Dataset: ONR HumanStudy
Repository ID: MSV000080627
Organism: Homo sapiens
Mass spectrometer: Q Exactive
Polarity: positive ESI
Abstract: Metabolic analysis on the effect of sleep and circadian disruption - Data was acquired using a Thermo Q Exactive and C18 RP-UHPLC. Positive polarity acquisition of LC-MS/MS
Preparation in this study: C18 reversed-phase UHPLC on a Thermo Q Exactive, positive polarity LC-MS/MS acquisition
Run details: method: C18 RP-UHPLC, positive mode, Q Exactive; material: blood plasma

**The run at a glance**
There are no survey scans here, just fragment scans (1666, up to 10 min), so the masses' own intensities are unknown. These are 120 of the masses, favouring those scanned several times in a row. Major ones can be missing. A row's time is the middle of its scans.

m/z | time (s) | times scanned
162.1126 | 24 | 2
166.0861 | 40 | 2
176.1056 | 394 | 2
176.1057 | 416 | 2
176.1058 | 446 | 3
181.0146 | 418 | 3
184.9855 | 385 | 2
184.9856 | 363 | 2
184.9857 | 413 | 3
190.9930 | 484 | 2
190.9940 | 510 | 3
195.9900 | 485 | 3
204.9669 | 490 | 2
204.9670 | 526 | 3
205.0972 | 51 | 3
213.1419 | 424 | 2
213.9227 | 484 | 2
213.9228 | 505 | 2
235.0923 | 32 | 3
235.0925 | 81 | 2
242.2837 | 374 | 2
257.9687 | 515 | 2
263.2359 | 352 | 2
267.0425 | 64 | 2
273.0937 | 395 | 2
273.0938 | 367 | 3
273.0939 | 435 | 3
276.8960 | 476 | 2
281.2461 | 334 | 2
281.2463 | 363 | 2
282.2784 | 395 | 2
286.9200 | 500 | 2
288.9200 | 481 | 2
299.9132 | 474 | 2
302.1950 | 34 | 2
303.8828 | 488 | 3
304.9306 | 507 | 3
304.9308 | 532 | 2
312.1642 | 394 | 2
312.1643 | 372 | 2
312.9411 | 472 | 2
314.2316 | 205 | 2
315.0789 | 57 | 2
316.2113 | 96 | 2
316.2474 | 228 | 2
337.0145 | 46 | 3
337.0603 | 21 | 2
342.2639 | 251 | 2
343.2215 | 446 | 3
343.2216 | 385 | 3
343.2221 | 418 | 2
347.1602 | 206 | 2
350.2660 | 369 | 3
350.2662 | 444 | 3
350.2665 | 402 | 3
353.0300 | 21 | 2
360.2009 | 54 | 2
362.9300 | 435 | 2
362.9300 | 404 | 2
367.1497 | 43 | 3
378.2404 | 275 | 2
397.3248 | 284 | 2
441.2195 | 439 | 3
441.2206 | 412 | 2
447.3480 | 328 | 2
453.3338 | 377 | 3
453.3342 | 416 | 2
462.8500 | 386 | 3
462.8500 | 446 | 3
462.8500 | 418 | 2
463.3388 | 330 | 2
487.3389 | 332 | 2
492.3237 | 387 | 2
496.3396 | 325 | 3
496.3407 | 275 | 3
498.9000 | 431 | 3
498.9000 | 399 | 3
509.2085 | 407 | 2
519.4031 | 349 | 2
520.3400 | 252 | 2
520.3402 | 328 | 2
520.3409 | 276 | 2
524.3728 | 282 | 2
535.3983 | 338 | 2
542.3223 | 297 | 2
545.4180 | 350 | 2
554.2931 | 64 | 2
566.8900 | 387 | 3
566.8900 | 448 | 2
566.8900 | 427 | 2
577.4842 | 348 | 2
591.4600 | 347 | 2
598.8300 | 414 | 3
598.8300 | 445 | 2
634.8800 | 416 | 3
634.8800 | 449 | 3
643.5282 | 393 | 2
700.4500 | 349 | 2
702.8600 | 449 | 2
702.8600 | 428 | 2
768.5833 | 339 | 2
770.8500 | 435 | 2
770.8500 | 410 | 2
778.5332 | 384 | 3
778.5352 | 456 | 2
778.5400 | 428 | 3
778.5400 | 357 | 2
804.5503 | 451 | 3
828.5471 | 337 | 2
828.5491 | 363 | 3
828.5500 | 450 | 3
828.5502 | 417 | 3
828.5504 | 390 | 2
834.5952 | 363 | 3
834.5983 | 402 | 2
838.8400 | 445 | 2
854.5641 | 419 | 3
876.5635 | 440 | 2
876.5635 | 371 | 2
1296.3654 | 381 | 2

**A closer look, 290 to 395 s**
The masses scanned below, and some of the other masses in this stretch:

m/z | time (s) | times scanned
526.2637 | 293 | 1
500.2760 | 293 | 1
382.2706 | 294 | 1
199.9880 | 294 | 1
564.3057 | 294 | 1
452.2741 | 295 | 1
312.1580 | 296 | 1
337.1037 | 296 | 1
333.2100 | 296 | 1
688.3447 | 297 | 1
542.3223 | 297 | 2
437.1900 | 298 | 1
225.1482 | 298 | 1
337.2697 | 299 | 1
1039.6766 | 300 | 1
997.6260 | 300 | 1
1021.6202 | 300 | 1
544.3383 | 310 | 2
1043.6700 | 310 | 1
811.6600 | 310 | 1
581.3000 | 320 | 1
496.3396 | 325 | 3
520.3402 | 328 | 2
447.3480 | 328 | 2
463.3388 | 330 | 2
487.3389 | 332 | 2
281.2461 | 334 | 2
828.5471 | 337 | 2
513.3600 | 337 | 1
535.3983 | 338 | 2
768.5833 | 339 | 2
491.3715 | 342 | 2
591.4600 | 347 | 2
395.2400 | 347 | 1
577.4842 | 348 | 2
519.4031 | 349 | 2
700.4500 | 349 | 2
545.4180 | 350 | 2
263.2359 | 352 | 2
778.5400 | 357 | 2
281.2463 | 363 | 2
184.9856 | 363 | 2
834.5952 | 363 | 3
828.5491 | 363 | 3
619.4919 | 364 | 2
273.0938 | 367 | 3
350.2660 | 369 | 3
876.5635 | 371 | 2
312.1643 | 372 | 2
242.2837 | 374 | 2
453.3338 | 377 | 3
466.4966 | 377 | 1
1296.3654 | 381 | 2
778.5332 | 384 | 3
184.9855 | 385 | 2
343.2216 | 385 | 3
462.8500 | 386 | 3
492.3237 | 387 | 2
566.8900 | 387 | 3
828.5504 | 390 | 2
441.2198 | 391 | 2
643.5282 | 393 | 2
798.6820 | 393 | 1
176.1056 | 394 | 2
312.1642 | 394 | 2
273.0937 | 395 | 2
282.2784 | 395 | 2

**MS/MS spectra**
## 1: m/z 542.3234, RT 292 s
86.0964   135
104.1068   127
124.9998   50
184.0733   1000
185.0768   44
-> lysophosphatidylcholine; LPC 20:5; C28H48NO7P; [M+H]+.
Assigned peaks:
- 86.0964 C5H12N+
- 104.1068 C5H14NO+
- 124.9998 C2H6O4P+
- 184.0733 C5H15NO4P+

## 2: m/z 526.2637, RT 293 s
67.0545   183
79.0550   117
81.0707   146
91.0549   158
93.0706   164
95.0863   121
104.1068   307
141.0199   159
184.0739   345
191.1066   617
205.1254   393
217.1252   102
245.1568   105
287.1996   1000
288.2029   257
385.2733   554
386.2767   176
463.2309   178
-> Low-mass fragments fit 104.1068 C5H14NO+, 95.0863 C7H11+, 93.0706 C7H9+, 91.0549 C7H7+, 81.0707 C6H9+, 79.0550 C6H7+, 67.0545 C5H7+. No formula scored well. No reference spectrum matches.

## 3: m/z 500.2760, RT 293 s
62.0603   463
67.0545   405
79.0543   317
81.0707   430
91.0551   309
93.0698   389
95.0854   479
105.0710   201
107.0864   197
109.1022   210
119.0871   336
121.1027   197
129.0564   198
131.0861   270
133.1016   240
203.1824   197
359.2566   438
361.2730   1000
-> Ion formula probably C25H43NO7P+. Estimated probability 0.65.
Assigned peaks:
- 62.0603 C2H8NO+
- 67.0545 C5H7+
- 79.0543 C6H7+
- 81.0707 C6H9+
- 91.0551 C7H7+
- 93.0698 C7H9+
- 95.0854 C7H11+
- 105.0710 C8H9+
- 107.0864 C8H11+
- 109.1022 C8H13+
- 131.0861 C10H11+
- 133.1016 C10H13+
- 359.2566 C23H35O3+
- 361.2730 C23H37O3+

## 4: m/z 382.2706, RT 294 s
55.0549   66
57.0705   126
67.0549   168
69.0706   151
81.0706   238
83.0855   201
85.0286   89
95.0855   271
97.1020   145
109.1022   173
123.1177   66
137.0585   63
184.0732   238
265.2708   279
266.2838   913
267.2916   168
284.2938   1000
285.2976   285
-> Probably SPBP 18:0;O2, C18H40NO5P, as [M+H]+. Estimated probability 0.89.
Assigned peaks:
- 55.0549 C4H7+
- 57.0705 C4H9+
- 67.0549 C5H7+
- 69.0706 C5H9+
- 81.0706 C6H9+
- 83.0855 C6H11+
- 85.0286 C4H5O2+
- 95.0855 C7H11+
- 97.1020 C7H13+
- 109.1022 C8H13+
- 123.1177 C9H15+
- 137.0585 C8H9O2+
- 184.0732 C5H15NO4P+
- 284.2938 C18H38NO+ (H3PO4 lost)

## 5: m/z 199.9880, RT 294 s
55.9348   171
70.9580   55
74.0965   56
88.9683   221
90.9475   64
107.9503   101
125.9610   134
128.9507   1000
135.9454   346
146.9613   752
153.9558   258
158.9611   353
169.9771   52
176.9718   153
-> Likely inorganic or metal-containing ion. Estimated probability 0.80.

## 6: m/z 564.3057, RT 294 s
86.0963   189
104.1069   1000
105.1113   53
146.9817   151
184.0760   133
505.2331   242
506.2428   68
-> Elutes with scan 1, and together they fit one molecule, C28H48NO7P, as [M+H]+ there and [M+Na]+ here. A weak lead: LPC 20:5, C28H48NO7P, [M+Na]+. Estimated probability 0.50.
Assigned peaks:
- 86.0963 C5H12N+
- 104.1069 C5H14NO+
- 146.9817 C2H5NaO4P+
- 184.0760 C12H10NO+
- 505.2331 C25H39NaO7P+ (C3H9N lost)

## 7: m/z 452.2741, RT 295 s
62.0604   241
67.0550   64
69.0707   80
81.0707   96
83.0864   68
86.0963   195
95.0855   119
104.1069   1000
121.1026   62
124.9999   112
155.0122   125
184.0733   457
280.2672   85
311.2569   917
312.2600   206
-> Ion formula probably C21H43NO7P+. This scan alone may not settle the call. Estimated probability 0.67.
Assigned peaks:
- 62.0604 C2H8NO+
- 67.0550 C5H7+
- 69.0707 C5H9+
- 81.0707 C6H9+
- 83.0864 C6H11+
- 86.0963 C5H12N+
- 95.0855 C7H11+
- 104.1069 C5H14NO+
- 124.9999 C2H6O4P+
- 184.0733 C5H15NO4P+
- 311.2569 C19H35O3+

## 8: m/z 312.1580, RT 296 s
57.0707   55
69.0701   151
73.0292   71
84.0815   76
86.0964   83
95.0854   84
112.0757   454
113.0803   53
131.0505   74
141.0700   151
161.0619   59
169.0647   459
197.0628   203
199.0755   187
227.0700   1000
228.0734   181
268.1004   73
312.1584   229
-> [M+H]+ of C19H21NO3, probably Piperettine, O=C(C=CC=CC=Cc1ccc2c(c1)OCO2)N1CCCCC1. Estimated probability 0.71.
Assigned peaks:
- 57.0707 C4H9+
- 69.0701 C5H9+
- 73.0292 C3H5O2+
- 84.0815 C5H10N+ tetrahydropyridinium (piperidine type)
- 86.0964 C5H12N+
- 95.0854 C7H11+
- 112.0757 C6H10NO+
- 141.0700 C11H9+
- 169.0647 C12H9O+
- 199.0755 C13H11O2+
- 227.0700 C14H11O3+ (C5H11N lost)
- 312.1584 C19H22NO3+ (precursor)
Ranked candidates for C19H21NO3 [M+H]+:
- Piperettine, O=C(C=CC=CC=Cc1ccc2c(c1)OCO2)N1CCCCC1, p=71%
- something else, p=29%

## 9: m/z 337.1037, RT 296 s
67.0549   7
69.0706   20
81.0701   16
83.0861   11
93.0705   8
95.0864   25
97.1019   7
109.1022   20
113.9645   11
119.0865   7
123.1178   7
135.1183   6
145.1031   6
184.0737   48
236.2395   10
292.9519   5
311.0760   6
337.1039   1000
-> Low-mass fragments fit 123.1178 C9H15+, 119.0865 C9H11+, 109.1022 C8H13+, 97.1019 C7H13+, 95.0864 C7H11+, 93.0705 C7H9+, 83.0861 C6H11+, 81.0701 C6H9+, 69.0706 C5H9+, 67.0549 C5H7+. Ranked ion formulas (unconfirmed): C15H17N2O7+, score 0.20. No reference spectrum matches.

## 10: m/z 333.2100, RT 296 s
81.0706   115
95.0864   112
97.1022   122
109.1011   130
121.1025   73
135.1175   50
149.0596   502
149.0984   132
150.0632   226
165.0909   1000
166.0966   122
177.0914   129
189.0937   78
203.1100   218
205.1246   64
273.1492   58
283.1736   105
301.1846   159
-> Mass differences fit CH4O to 301.1846. Low-mass fragments fit 135.1175 C10H15+, 109.1011 C8H13+, 97.1022 C7H13+, 95.0864 C7H11+, 81.0706 C6H9+. Ranked ion formulas (unconfirmed): C17H33O4S+, score 0.16. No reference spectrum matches.

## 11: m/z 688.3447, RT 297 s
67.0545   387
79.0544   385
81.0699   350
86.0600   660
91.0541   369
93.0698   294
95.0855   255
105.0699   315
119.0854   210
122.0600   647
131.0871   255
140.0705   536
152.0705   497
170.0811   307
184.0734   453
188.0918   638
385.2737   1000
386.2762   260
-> [M+H]+ of C33H54NO12P; a weak lead is CCC=CCC=CCC=CCC=CCC=CCC=CCCC(=O)OC(CO)COP(=O)(O)OCCNCC1(O)OCC(O)C(O)C1O or something close to it. Estimated probability 0.51.
Assigned peaks:
- 67.0545 C5H7+
- 79.0544 C6H7+
- 81.0699 C6H9+
- 86.0600 C4H8NO+
- 91.0541 C7H7+
- 93.0698 C7H9+
- 95.0855 C7H11+
- 105.0699 C8H9+
- 119.0854 C9H11+
- 122.0600 C7H8NO+
- 140.0705 C7H10NO2+
- 152.0705 C8H10NO2+
- 170.0811 C8H12NO3+
- 184.0734 C5H15NO4P+
- 188.0918 C8H14NO4+

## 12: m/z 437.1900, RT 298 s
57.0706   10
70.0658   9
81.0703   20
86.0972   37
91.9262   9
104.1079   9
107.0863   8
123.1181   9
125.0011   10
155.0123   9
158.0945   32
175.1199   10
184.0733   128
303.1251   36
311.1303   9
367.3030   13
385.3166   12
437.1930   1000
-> Low-mass fragments fit 123.1181 C9H15+, 107.0863 C8H11+, 104.1079 C5H14NO+, 86.0972 C5H12N+, 81.0703 C6H9+, 70.0658 C4H8N+, 57.0706 C4H9+. No formula scored well. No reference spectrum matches.

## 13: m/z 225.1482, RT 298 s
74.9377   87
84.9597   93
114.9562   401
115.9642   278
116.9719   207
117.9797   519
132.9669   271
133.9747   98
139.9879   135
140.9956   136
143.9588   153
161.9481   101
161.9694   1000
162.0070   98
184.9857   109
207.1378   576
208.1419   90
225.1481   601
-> Ion formula probably C13H21O3+. This spectrum alone may not be enough to confirm it. Much of the strong signal is not assigned to this ion.

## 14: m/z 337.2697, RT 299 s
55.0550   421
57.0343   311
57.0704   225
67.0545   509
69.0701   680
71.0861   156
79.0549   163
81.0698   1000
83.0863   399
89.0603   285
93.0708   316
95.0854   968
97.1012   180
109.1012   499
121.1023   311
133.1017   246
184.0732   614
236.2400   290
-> Low-mass fragments fit 133.1017 C10H13+, 121.1023 C9H13+, 109.1012 C8H13+, 97.1012 C7H13+, 95.0854 C7H11+, 93.0708 C7H9+, 89.0603 C4H9O2+, 83.0863 C6H11+, 81.0698 C6H9+, 79.0549 C6H7+, 71.0861 C5H11+, 69.0701 C5H9+, 67.0545 C5H7+, 57.0704 C4H9+, 57.0343 C3H5O+, 55.0550 C4H7+. No formula scored well. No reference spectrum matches.

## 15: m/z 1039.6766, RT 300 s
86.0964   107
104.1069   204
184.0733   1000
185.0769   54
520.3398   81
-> A weak lead: LPC 18:2, C26H50NO7P, [2M+H]+. Another ion of the same compound would help confirm this. Estimated probability 0.66.
Assigned peaks:
- 86.0964 C5H12N+
- 104.1069 C5H14NO+
- 184.0733 C5H15NO4P+

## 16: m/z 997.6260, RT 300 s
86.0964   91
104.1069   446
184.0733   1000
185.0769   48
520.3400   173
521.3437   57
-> Low-mass fragments fit 104.1069 C5H14NO+, 86.0964 C5H12N+. No formula scored well. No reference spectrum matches.

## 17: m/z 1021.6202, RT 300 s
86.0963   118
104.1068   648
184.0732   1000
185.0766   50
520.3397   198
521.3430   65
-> Low-mass fragments fit 104.1068 C5H14NO+, 86.0963 C5H12N+. No formula scored well. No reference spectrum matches.

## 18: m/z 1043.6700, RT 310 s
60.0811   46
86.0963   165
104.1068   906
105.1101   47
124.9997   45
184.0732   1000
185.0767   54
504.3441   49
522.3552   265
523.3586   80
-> Low-mass fragments fit 104.1068 C5H14NO+, 86.0963 C5H12N+. No formula scored well. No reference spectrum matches.

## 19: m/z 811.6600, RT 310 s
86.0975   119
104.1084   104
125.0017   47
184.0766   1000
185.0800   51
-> Probably SM 42:3;O2, C47H91N2O6P, as [M+H]+. Estimated probability 0.77.
Assigned peaks:
- 86.0975 C5H12N+
- 184.0766 C12H10NO+

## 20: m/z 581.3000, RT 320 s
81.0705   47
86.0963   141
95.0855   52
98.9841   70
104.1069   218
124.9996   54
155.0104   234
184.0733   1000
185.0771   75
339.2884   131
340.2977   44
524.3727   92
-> Low-mass fragments fit 104.1069 C5H14NO+, 95.0855 C7H11+, 86.0963 C5H12N+. No formula scored well. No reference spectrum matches.

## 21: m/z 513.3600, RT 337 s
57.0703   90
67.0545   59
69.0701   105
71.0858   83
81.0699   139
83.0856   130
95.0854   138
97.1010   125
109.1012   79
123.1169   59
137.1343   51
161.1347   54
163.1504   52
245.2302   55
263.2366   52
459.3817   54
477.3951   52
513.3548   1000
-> Low-mass fragments fit 123.1169 C9H15+, 109.1012 C8H13+, 97.1010 C7H13+, 95.0854 C7H11+, 83.0856 C6H11+, 81.0699 C6H9+, 71.0858 C5H11+, 69.0701 C5H9+, 67.0545 C5H7+, 57.0703 C4H9+. No formula scored well. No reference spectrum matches.

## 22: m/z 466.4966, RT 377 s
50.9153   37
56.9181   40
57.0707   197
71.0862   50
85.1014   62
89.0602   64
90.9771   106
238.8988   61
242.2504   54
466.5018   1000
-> Ion formula probably C31H64NO+.

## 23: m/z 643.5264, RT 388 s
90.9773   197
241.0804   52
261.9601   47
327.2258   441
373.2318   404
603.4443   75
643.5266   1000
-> Ion formula probably C41H71O5+. This scan alone may not settle the call. Much of the strong signal is not assigned to this ion.

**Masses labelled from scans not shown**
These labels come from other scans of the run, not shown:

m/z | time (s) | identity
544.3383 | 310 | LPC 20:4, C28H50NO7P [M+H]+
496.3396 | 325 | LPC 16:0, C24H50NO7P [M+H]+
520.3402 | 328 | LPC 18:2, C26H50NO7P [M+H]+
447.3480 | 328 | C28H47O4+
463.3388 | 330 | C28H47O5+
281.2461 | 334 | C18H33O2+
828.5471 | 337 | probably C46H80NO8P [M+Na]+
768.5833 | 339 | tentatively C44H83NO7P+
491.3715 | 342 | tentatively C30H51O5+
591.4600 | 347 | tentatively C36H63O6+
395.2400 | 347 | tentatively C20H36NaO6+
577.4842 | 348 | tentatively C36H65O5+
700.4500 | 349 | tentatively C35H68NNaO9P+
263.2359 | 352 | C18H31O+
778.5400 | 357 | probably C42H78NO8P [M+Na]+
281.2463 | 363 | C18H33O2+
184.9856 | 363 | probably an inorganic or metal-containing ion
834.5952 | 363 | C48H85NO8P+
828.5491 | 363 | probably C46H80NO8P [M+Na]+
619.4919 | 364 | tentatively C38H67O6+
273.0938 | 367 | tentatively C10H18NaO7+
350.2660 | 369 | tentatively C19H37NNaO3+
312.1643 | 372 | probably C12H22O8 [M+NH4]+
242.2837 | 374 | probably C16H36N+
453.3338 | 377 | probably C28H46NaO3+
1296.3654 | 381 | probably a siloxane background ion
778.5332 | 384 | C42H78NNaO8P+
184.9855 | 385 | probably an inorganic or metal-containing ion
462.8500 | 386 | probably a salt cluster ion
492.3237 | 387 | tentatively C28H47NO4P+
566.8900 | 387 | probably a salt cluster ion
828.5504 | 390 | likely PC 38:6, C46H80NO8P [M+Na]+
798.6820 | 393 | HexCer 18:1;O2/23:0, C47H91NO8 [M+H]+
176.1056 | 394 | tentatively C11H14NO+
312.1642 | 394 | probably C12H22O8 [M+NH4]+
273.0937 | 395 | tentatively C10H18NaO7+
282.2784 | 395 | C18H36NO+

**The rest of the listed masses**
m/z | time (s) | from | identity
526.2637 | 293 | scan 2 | unassigned
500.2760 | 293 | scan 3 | tentatively C25H43NO7P+
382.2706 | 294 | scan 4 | likely SPBP 18:0;O2, C18H40NO5P [M+H]+
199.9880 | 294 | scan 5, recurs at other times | probably an inorganic or metal-containing ion (perhaps background, or a peak's tail)
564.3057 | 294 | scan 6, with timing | probably [M+Na]+ of the molecule that gives 542.3223 (LPC 20:5)
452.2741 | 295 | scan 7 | tentatively C21H43NO7P+
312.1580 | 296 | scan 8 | likely Piperettine, C19H21NO3 [M+H]+
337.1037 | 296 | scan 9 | unassigned
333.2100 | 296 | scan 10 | unassigned
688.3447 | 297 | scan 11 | tentatively CCC=CCC=CCC=CCC=CCC=CCC=CCCC(=O)OC(CO)COP(=O)(O)OCCNCC1(O)OCC(O)C(O)C1O or an isomer, C33H54NO12P [M+H]+
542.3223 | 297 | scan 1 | LPC 20:5, C28H48NO7P [M+H]+
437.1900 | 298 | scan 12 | unassigned
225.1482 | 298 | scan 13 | tentatively C13H21O3+ (the spectrum may be mixed)
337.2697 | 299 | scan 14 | unassigned
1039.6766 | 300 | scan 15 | tentatively LPC 18:2, C26H50NO7P [2M+H]+
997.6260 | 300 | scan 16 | unassigned
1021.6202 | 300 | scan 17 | unassigned
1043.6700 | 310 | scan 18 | unassigned
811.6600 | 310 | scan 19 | likely SM 42:3;O2, C47H91N2O6P [M+H]+
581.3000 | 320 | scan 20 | unassigned
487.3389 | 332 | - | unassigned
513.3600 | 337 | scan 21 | unassigned
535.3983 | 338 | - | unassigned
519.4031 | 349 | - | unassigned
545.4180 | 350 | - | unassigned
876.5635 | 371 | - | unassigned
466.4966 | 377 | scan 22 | tentatively C31H64NO+
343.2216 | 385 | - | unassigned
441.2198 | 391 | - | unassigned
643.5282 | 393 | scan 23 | tentatively C41H71O5+ (the spectrum may be mixed)

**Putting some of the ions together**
- At 297 s, 2 masses probably come from one molecule, LPC 20:5 (C28H48NO7P): 542.3223 [M+H]+ and 564.3057 [M+Na]+.